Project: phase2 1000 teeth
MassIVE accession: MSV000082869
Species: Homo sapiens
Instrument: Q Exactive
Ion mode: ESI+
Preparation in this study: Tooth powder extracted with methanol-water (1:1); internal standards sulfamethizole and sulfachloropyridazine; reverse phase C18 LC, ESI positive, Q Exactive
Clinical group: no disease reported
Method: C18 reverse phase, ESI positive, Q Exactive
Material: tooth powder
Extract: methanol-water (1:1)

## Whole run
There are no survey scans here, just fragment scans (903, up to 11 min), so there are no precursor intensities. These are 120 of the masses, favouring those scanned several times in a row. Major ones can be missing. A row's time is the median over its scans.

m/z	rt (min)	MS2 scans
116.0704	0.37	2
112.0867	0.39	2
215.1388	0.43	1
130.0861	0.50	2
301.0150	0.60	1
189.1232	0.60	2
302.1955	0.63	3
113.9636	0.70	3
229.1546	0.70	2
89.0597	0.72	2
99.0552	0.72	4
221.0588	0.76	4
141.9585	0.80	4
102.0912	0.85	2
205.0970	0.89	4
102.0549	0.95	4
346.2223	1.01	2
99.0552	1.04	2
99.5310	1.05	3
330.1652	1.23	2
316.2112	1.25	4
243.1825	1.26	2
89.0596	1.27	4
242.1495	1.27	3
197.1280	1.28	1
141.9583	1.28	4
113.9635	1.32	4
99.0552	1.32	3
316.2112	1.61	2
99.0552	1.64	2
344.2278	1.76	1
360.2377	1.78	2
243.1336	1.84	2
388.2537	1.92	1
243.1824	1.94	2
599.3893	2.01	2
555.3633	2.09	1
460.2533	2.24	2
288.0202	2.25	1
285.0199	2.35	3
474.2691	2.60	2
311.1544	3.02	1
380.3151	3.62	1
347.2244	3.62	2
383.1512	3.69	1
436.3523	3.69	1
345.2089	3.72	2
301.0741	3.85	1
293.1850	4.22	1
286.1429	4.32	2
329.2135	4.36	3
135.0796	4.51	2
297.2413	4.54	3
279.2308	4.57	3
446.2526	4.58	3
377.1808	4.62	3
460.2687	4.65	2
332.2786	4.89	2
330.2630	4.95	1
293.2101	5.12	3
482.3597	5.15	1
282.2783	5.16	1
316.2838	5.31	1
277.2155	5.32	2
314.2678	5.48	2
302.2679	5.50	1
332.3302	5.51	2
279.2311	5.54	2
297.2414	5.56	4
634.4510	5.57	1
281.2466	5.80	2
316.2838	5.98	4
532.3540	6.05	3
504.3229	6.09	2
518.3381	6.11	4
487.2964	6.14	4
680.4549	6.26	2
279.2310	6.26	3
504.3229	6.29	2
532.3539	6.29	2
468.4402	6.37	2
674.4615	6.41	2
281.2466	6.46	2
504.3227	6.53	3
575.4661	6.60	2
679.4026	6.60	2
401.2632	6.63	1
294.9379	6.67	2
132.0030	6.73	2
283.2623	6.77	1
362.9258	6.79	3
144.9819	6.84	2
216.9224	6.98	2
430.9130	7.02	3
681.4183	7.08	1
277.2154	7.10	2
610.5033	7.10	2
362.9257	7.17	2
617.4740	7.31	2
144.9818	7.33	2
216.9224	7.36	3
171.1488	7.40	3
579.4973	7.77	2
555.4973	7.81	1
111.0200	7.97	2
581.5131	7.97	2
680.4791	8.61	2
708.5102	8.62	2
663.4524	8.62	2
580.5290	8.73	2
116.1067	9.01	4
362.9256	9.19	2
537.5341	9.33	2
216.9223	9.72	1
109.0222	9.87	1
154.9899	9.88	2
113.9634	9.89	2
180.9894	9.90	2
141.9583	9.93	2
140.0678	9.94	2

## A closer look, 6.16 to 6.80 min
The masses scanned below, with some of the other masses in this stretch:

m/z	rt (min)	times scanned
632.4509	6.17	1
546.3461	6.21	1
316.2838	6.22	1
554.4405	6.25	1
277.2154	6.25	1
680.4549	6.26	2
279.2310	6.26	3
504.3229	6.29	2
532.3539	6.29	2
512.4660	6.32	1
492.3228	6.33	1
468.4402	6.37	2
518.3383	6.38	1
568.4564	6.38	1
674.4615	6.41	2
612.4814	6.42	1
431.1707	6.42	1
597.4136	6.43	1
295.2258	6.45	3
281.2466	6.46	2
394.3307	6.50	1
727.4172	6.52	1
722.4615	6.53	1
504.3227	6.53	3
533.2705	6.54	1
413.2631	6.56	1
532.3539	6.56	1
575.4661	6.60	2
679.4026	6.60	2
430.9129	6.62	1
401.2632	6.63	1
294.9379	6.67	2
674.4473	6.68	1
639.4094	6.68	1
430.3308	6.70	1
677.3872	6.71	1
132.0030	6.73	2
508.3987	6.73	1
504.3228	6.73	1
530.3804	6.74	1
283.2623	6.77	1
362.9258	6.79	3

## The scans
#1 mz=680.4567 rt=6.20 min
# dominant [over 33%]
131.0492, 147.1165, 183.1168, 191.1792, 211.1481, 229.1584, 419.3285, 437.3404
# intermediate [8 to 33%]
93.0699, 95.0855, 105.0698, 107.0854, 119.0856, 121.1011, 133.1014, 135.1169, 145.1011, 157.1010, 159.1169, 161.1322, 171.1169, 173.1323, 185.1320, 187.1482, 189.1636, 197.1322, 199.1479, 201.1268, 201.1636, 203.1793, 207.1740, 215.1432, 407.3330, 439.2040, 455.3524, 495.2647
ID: By mass alone: 173.1323 C13H17+, 171.1169 C13H15+, 161.1322 C12H17+, 159.1169 C12H15+, 157.1010 C12H13+, 147.1165 C11H15+, 145.1011 C11H13+, 135.1169 C10H15+, 133.1014 C10H13+, 121.1011 C9H13+, 119.0856 C9H11+, 107.0854 C8H11+, 105.0698 C8H9+, 95.0855 C7H11+, 93.0699 C7H9+.

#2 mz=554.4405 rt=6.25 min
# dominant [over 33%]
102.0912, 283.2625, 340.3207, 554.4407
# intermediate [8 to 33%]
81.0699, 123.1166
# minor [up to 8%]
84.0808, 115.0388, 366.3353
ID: Ion formula C32H60NO6+; adduct and structure open. (p = 0.96). Likely class: Fatty Acyls.
Peaks: 554.4407 = C32H60NO6+ precursor; 366.3353 = C23H44NO2+ (C9H16O4 lost); 340.3207 = C21H42NO2+; 283.2625 = C18H35O2+; 123.1166 = C9H15+; 115.0388 = C5H7O3+; 102.0912 = C5H12NO+; 84.0808 = C5H10N+; 81.0699 = C6H9+

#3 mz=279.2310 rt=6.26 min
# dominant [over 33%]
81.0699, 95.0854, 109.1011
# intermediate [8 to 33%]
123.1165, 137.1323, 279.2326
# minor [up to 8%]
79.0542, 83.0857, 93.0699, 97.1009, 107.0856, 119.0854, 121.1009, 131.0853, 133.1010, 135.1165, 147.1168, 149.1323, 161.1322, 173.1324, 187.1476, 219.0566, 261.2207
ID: FA 18:3, C18H30O2, [M+H]+ (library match). Compound class: fatty acid.
Peaks: 279.2326 = C18H31O2+ precursor; 261.2207 = C18H29O+ (H2O lost); 161.1322 = C12H17+ (C6H14O2 lost); 149.1323 = C11H17+ (C7H14O2 lost); 147.1168 = C11H15+ (C7H16O2 lost); 137.1323 = C10H17+ (C8H14O2 lost); 135.1165 = C10H15+ (C8H16O2 lost); 133.1010 = C10H13+ (C8H18O2 lost); 131.0853 = C10H11+; 123.1165 = C9H15+ (C9H16O2 lost); 121.1009 = C9H13+ (C9H18O2 lost); 119.0854 = C9H11+ (C9H20O2 lost); 109.1011 = C8H13+ (C10H18O2 lost); 107.0856 = C8H11+ (C10H20O2 lost); 97.1009 = C7H13+ (C11H18O2 lost); 95.0854 = C7H11+ (C11H20O2 lost); 93.0699 = C7H9+ (C11H22O2 lost); 83.0857 = C6H11+ (C12H20O2 lost); 81.0699 = C6H9+ (C12H22O2 lost); 79.0542 = C6H7+

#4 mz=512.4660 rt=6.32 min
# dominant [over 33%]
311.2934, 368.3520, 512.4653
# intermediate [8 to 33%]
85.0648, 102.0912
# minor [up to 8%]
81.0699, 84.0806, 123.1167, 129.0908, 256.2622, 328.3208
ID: Ion formula C31H62NO4+; adduct and structure open. (p = 0.97). Likely class: Fatty Acyls.
Peaks: 512.4653 = C31H62NO4+ precursor; 368.3520 = C23H46NO2+ (C8H16O2 lost); 328.3208 = C20H42NO2+ (C11H20O2 lost); 311.2934 = C20H39O2+; 256.2622 = C16H34NO+; 129.0908 = C7H13O2+; 123.1167 = C9H15+; 102.0912 = C5H12NO+; 85.0648 = C5H9O+; 84.0806 = C5H10N+; 81.0699 = C6H9+

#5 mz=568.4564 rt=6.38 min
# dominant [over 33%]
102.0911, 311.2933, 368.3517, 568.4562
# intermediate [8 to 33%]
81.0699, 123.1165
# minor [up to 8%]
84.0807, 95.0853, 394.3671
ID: Ion formula C33H62NO6+; adduct and structure open. (p = 0.99). Likely class: Fatty Acyls.
Peaks: 568.4562 = C33H62NO6+ precursor; 394.3671 = C25H48NO2+ (C8H14O4 lost); 368.3517 = C23H46NO2+; 311.2933 = C20H39O2+; 123.1165 = C9H15+; 102.0911 = C5H12NO+; 84.0807 = C5H10N+; 81.0699 = C6H9+

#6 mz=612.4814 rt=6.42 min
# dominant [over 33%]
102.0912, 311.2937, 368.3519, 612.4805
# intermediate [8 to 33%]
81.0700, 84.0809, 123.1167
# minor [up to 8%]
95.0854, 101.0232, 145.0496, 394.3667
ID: Best ion formula, uncertain: C35H66NO7+. (p = 0.62).
Peaks: 612.4805 = C35H66NO7+ precursor; 394.3667 = C25H48NO2+; 368.3519 = C23H46NO2+; 311.2937 = C20H39O2+; 145.0496 = C6H9O4+; 123.1167 = C9H15+; 102.0912 = C5H12NO+; 101.0232 = C4H5O3+; 95.0854 = C7H11+; 84.0809 = C5H10N+; 81.0700 = C6H9+

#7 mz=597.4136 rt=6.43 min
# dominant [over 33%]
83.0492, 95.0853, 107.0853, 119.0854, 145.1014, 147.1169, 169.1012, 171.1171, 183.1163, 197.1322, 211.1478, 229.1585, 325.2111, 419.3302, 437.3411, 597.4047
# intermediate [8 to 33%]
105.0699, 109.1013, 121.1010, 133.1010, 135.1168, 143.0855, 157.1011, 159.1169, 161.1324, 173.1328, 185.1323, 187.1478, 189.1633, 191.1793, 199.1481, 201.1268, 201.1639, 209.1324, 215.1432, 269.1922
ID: Ion formula C37H57O6+; adduct and structure open. (p = 1.00).
Peaks: 437.3411 = C30H45O2+ (C7H12O4 lost); 419.3302 = C30H43O+ (C7H14O5 lost); 229.1585 = C16H21O+; 215.1432 = C15H19O+; 211.1478 = C16H19+; 209.1324 = C16H17+; 201.1639 = C15H21+; 201.1268 = C14H17O+; 199.1481 = C15H19+; 197.1322 = C15H17+; 191.1793 = C14H23+; 189.1633 = C14H21+; 187.1478 = C14H19+; 185.1323 = C14H17+; 183.1163 = C14H15+; 173.1328 = C13H17+; 171.1171 = C13H15+; 169.1012 = C13H13+; 161.1324 = C12H17+; 159.1169 = C12H15+; 157.1011 = C12H13+; 147.1169 = C11H15+; 145.1014 = C11H13+; 143.0855 = C11H11+; 135.1168 = C10H15+; 133.1010 = C10H13+; 121.1010 = C9H13+; 119.0854 = C9H11+; 109.1013 = C8H13+; 107.0853 = C8H11+; 105.0699 = C8H9+; 95.0853 = C7H11+; 83.0492 = C5H7O+

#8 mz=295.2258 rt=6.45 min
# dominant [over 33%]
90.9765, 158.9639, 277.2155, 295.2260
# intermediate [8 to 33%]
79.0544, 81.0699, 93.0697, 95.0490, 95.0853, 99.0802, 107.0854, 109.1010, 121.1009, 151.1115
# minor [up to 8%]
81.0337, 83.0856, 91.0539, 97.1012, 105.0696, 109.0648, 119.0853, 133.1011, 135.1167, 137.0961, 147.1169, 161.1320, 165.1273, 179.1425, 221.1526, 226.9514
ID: C18H31O3+; most likely C18H30O3 as [M+H]+. No structure assigned.

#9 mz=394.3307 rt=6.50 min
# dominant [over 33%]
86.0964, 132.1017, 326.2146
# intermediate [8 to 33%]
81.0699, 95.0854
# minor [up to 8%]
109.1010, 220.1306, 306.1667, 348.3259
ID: Likely the lipid FA 18:2 amide of leucine (C24H43NO3, [M+H]+). (p = 0.75).
Peaks: 348.3259 = C23H42NO+ (CH2O2 lost); 132.1017 = C6H14NO2+; 109.1010 = C8H13+; 95.0854 = C7H11+; 86.0964 = C5H12N+; 81.0699 = C6H9+

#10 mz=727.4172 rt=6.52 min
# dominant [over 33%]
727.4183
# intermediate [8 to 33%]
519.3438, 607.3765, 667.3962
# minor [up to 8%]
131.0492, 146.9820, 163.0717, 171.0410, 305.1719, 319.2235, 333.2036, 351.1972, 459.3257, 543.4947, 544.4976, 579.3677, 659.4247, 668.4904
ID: C43H60NaO8+; most likely C43H60O8 as [M+Na]+. No structure assigned. (p = 0.94). Likely class: Prenol lipids.
Peaks: 727.4183 = C43H60NaO8+ precursor; 667.3962 = C41H56NaO6+ (C2H4O2 lost); 579.3677 = C36H51O6+ (C7H9NaO2 lost); 519.3438 = C32H48NaO4+; 459.3257 = C32H43O2+; 319.2235 = C18H32NaO3+; 171.0410 = C9H8NaO2+; 131.0492 = C9H7O+
Chance of each structure for C43H60O8 [M+Na]+: CC(=O)OC1CC(C2CCC34CC23CCC2C3(C)CCC(OC(=O)C=Cc5ccccc5)C(C)(C)C3CC(OC(C)=O)C24C)COC1C(C)(C)O 0.27; CC(=O)OC1CC2C(C)(C)C(OC(=O)C=Cc3ccccc3)CCC2(C)C2CCC34CC3(CCC4C3COC(C(C)(C)OC(C)=O)C(O)C3)C12C (in silico) 0.03; CC(=O)OC1OC(C(OC(C)=O)C(C)(C)O)CC1C1CCC23CC12CCC1C2(C)CCC(OC(=O)C=Cc4ccccc4)C(C)(C)C2CCC13C (in silico) 0.03; other 0.67

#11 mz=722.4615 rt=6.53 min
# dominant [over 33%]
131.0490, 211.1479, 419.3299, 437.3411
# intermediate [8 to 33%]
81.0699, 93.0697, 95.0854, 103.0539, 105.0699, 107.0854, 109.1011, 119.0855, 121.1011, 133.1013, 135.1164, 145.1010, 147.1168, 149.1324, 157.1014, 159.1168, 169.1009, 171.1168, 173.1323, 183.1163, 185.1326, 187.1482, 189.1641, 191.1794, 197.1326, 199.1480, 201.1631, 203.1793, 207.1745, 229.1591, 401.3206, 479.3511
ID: Comes out with scan 10, and together they fit one molecule, C43H60O8, as [M+Na]+ there and [M+NH4]+ here. That would make the ion C43H64NO8+.
Peaks: 479.3511 = C32H47O3+; 437.3411 = C30H45O2+; 419.3299 = C30H43O+; 401.3206 = C30H41+; 229.1591 = C16H21O+; 211.1479 = C16H19+; 207.1745 = C14H23O+; 203.1793 = C15H23+; 201.1631 = C15H21+; 199.1480 = C15H19+; 197.1326 = C15H17+; 191.1794 = C14H23+; 189.1641 = C14H21+; 187.1482 = C14H19+; 185.1326 = C14H17+; 183.1163 = C14H15+; 173.1323 = C13H17+; 171.1168 = C13H15+; 169.1009 = C13H13+; 159.1168 = C12H15+; 157.1014 = C12H13+; 149.1324 = C11H17+; 147.1168 = C11H15+; 145.1010 = C11H13+; 135.1164 = C10H15+; 133.1013 = C10H13+; 131.0490 = C9H7O+; 121.1011 = C9H13+; 119.0855 = C9H11+; 109.1011 = C8H13+; 107.0854 = C8H11+; 105.0699 = C8H9+; 103.0539 = C8H7+; 95.0854 = C7H11+; 93.0697 = C7H9+; 81.0699 = C6H9+

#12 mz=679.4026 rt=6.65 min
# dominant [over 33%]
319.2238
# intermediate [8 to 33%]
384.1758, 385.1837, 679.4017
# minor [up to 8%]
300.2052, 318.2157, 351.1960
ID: Formula candidates: C35H60NaO11+ 0.19.

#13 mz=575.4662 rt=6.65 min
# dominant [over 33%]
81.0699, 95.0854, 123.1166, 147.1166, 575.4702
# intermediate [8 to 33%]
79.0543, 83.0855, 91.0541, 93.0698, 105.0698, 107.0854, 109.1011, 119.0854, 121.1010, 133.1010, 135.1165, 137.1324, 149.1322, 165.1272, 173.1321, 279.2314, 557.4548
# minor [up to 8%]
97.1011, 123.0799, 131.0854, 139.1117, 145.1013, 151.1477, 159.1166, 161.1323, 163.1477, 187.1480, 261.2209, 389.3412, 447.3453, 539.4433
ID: Best ion formula, uncertain: C36H63O5+. (p = 0.78).
Peaks: 575.4702 = C36H63O5+ precursor; 557.4548 = C36H61O4+ (H2O lost); 539.4433 = C36H59O3+ (2 H2O lost); 447.3453 = C28H47O4+ (C8H16O lost); 389.3412 = C26H45O2+ (C10H18O3 lost); 279.2314 = C18H31O2+; 261.2209 = C18H29O+; 187.1480 = C14H19+; 173.1321 = C13H17+; 165.1272 = C11H17O+; 163.1477 = C12H19+; 161.1323 = C12H17+; 159.1166 = C12H15+; 151.1477 = C11H19+; 149.1322 = C11H17+; 147.1166 = C11H15+; 145.1013 = C11H13+; 139.1117 = C9H15O+; 137.1324 = C10H17+; 135.1165 = C10H15+; 133.1010 = C10H13+; 131.0854 = C10H11+; 123.1166 = C9H15+; 123.0799 = C8H11O+; 121.1010 = C9H13+; 119.0854 = C9H11+; 109.1011 = C8H13+; 107.0854 = C8H11+; 105.0698 = C8H9+; 97.1011 = C7H13+; 95.0854 = C7H11+; 93.0698 = C7H9+; 91.0541 = C7H7+; 83.0855 = C6H11+; 81.0699 = C6H9+; 79.0543 = C6H7+

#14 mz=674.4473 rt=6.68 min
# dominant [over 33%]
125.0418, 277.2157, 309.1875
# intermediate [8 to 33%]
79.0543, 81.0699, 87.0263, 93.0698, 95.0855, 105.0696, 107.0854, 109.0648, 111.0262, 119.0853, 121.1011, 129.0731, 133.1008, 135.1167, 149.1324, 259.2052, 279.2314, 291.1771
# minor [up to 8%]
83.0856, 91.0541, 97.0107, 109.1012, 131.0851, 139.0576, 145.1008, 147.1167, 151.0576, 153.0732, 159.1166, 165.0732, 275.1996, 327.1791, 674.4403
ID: By mass alone: 159.1166 C12H15+, 149.1324 C11H17+, 147.1167 C11H15+, 145.1008 C11H13+, 135.1167 C10H15+, 133.1008 C10H13+, 121.1011 C9H13+, 119.0853 C9H11+, 109.1012 C8H13+, 109.0648 C7H9O+, 107.0854 C8H11+, 105.0696 C8H9+, 95.0855 C7H11+, 93.0698 C7H9+, 91.0541 C7H7+, 81.0699 C6H9+, 79.0543 C6H7+.

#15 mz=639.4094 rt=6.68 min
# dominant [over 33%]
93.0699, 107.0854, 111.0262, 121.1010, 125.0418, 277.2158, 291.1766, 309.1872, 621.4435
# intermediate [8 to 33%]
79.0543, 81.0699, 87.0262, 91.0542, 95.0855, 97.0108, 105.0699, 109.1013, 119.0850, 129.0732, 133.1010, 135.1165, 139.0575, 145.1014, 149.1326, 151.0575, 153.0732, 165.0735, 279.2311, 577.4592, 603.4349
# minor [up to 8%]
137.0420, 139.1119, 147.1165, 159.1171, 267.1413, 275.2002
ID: Best ion formula, uncertain: C35H59O10+.

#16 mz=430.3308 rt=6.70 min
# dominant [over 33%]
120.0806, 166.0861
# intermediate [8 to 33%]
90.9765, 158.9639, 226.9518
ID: C27H44NO3+; most likely C27H43NO3 as [M+H]+. No structure assigned. (p = 0.96). Likely class: Carboxylic acids and derivatives.
Peaks: 166.0861 = C9H12NO2+; 120.0806 = C8H10N+

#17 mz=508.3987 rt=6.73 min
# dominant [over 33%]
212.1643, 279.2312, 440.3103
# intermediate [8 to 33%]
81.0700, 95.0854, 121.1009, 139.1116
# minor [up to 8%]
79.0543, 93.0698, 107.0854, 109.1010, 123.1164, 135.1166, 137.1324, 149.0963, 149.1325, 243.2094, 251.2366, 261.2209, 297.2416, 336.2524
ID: Best ion formula, uncertain: C30H54NO5+. (p = 0.84).
Peaks: 336.2524 = C20H34NO3+ (C10H20O2 lost); 297.2416 = C18H33O3+; 279.2312 = C18H31O2+; 261.2209 = C18H29O+; 251.2366 = C17H31O+; 212.1643 = C12H22NO2+; 149.1325 = C11H17+; 139.1116 = C9H15O+; 135.1166 = C10H15+; 121.1009 = C9H13+; 109.1010 = C8H13+; 107.0854 = C8H11+; 95.0854 = C7H11+; 93.0698 = C7H9+; 81.0700 = C6H9+

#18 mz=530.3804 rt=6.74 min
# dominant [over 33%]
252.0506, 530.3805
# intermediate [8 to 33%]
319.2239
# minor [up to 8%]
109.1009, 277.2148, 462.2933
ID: Best ion formula, uncertain: C30H53NNaO5+. This ion alone may not settle the call.

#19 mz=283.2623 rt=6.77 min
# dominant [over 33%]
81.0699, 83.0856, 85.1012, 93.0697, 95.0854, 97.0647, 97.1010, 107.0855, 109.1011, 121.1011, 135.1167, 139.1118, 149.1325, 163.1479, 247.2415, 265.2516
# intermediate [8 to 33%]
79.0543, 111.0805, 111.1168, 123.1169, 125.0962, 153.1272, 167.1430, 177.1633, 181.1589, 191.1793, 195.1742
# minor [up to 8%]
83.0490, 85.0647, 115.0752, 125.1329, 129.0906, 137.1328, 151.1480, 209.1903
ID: Ion formula C18H35O2+; adduct and structure open. (p = 1.00).
Peaks: 265.2516 = C18H33O+ (H2O lost); 247.2415 = C18H31+ (2 H2O lost); 209.1903 = C14H25O+ (C4H10O lost); 195.1742 = C13H23O+ (C5H12O lost); 181.1589 = C12H21O+ (C6H14O lost); 167.1430 = C11H19O+ (C7H16O lost); 153.1272 = C10H17O+ (C8H18O lost); 151.1480 = C11H19+ (C7H16O2 lost); 149.1325 = C11H17+; 139.1118 = C9H15O+ (C9H20O lost); 137.1328 = C10H17+ (C8H18O2 lost); 135.1167 = C10H15+; 129.0906 = C7H13O2+ (C11H22 lost); 125.1329 = C9H17+ (C9H18O2 lost); 125.0962 = C8H13O+ (C10H22O lost); 123.1169 = C9H15+ (C9H20O2 lost); 121.1011 = C9H13+; 115.0752 = C6H11O2+ (C12H24 lost); 111.1168 = C8H15+ (C10H20O2 lost); 111.0805 = C7H11O+ (C11H24O lost); 109.1011 = C8H13+ (C10H22O2 lost); 107.0855 = C8H11+; 97.1010 = C7H13+ (C11H22O2 lost); 97.0647 = C6H9O+ (C12H26O lost); 95.0854 = C7H11+ (C11H24O2 lost); 93.0697 = C7H9+; 85.1012 = C6H13+ (C12H22O2 lost); 85.0647 = C5H9O+ (C13H26O lost); 83.0856 = C6H11+; 83.0490 = C5H7O+; 81.0699 = C6H9+; 79.0543 = C6H7+

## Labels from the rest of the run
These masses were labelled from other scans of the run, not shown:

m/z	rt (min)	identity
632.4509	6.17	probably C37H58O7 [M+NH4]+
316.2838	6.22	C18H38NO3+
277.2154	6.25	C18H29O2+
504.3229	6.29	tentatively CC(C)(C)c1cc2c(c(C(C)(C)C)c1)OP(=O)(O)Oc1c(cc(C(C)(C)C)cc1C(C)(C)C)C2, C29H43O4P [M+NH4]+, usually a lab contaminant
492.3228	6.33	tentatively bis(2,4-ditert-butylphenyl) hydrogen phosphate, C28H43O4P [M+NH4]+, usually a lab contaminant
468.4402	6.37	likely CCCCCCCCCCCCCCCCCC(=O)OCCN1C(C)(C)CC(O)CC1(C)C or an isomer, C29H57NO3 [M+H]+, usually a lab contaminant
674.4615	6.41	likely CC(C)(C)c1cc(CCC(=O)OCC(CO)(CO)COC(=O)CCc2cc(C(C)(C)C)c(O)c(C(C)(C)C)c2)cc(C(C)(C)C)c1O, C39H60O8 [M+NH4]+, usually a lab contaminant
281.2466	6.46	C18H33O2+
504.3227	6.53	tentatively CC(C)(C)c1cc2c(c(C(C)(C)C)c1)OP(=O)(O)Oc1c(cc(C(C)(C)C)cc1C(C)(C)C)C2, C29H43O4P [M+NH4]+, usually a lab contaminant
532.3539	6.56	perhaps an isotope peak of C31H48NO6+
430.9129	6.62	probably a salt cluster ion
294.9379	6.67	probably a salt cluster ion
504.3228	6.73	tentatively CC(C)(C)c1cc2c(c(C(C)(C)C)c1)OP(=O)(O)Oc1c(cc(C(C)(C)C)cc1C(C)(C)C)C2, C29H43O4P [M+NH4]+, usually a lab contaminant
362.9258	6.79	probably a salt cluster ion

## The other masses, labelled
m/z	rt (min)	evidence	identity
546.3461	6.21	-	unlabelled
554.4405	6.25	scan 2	C32H60NO6+
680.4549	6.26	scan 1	unlabelled
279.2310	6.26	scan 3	putatively FA 18:3, C18H30O2 [M+H]+
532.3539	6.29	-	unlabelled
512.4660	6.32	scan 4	C31H62NO4+
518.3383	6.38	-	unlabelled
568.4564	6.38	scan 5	C33H62NO6+
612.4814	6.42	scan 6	tentatively C35H66NO7+
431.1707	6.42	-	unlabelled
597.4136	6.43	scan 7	C37H57O6+
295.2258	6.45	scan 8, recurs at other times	probably C18H30O3 [M+H]+ (perhaps background, or a peak's tail)
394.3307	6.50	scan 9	likely FA 18:2 amide of leucine, C24H43NO3 [M+H]+
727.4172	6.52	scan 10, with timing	probably [M+Na]+ of the molecule that gives 722.4615 (C43H60O8)
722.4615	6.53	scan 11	probably C43H60O8 [M+NH4]+
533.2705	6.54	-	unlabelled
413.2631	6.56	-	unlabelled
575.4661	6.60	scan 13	tentatively C36H63O5+
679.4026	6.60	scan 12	unlabelled
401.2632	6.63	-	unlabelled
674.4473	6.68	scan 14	unlabelled
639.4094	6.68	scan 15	tentatively C35H59O10+
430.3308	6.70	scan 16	probably C27H43NO3 [M+H]+
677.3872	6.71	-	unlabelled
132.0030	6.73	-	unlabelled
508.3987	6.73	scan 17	tentatively C30H54NO5+
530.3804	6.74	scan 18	tentatively C30H53NNaO5+
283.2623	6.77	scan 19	C18H35O2+

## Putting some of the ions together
- At 6.53 min, 2 masses probably come from one molecule, C43H60O8: 722.4615 [M+NH4]+ and 727.4172 [M+Na]+.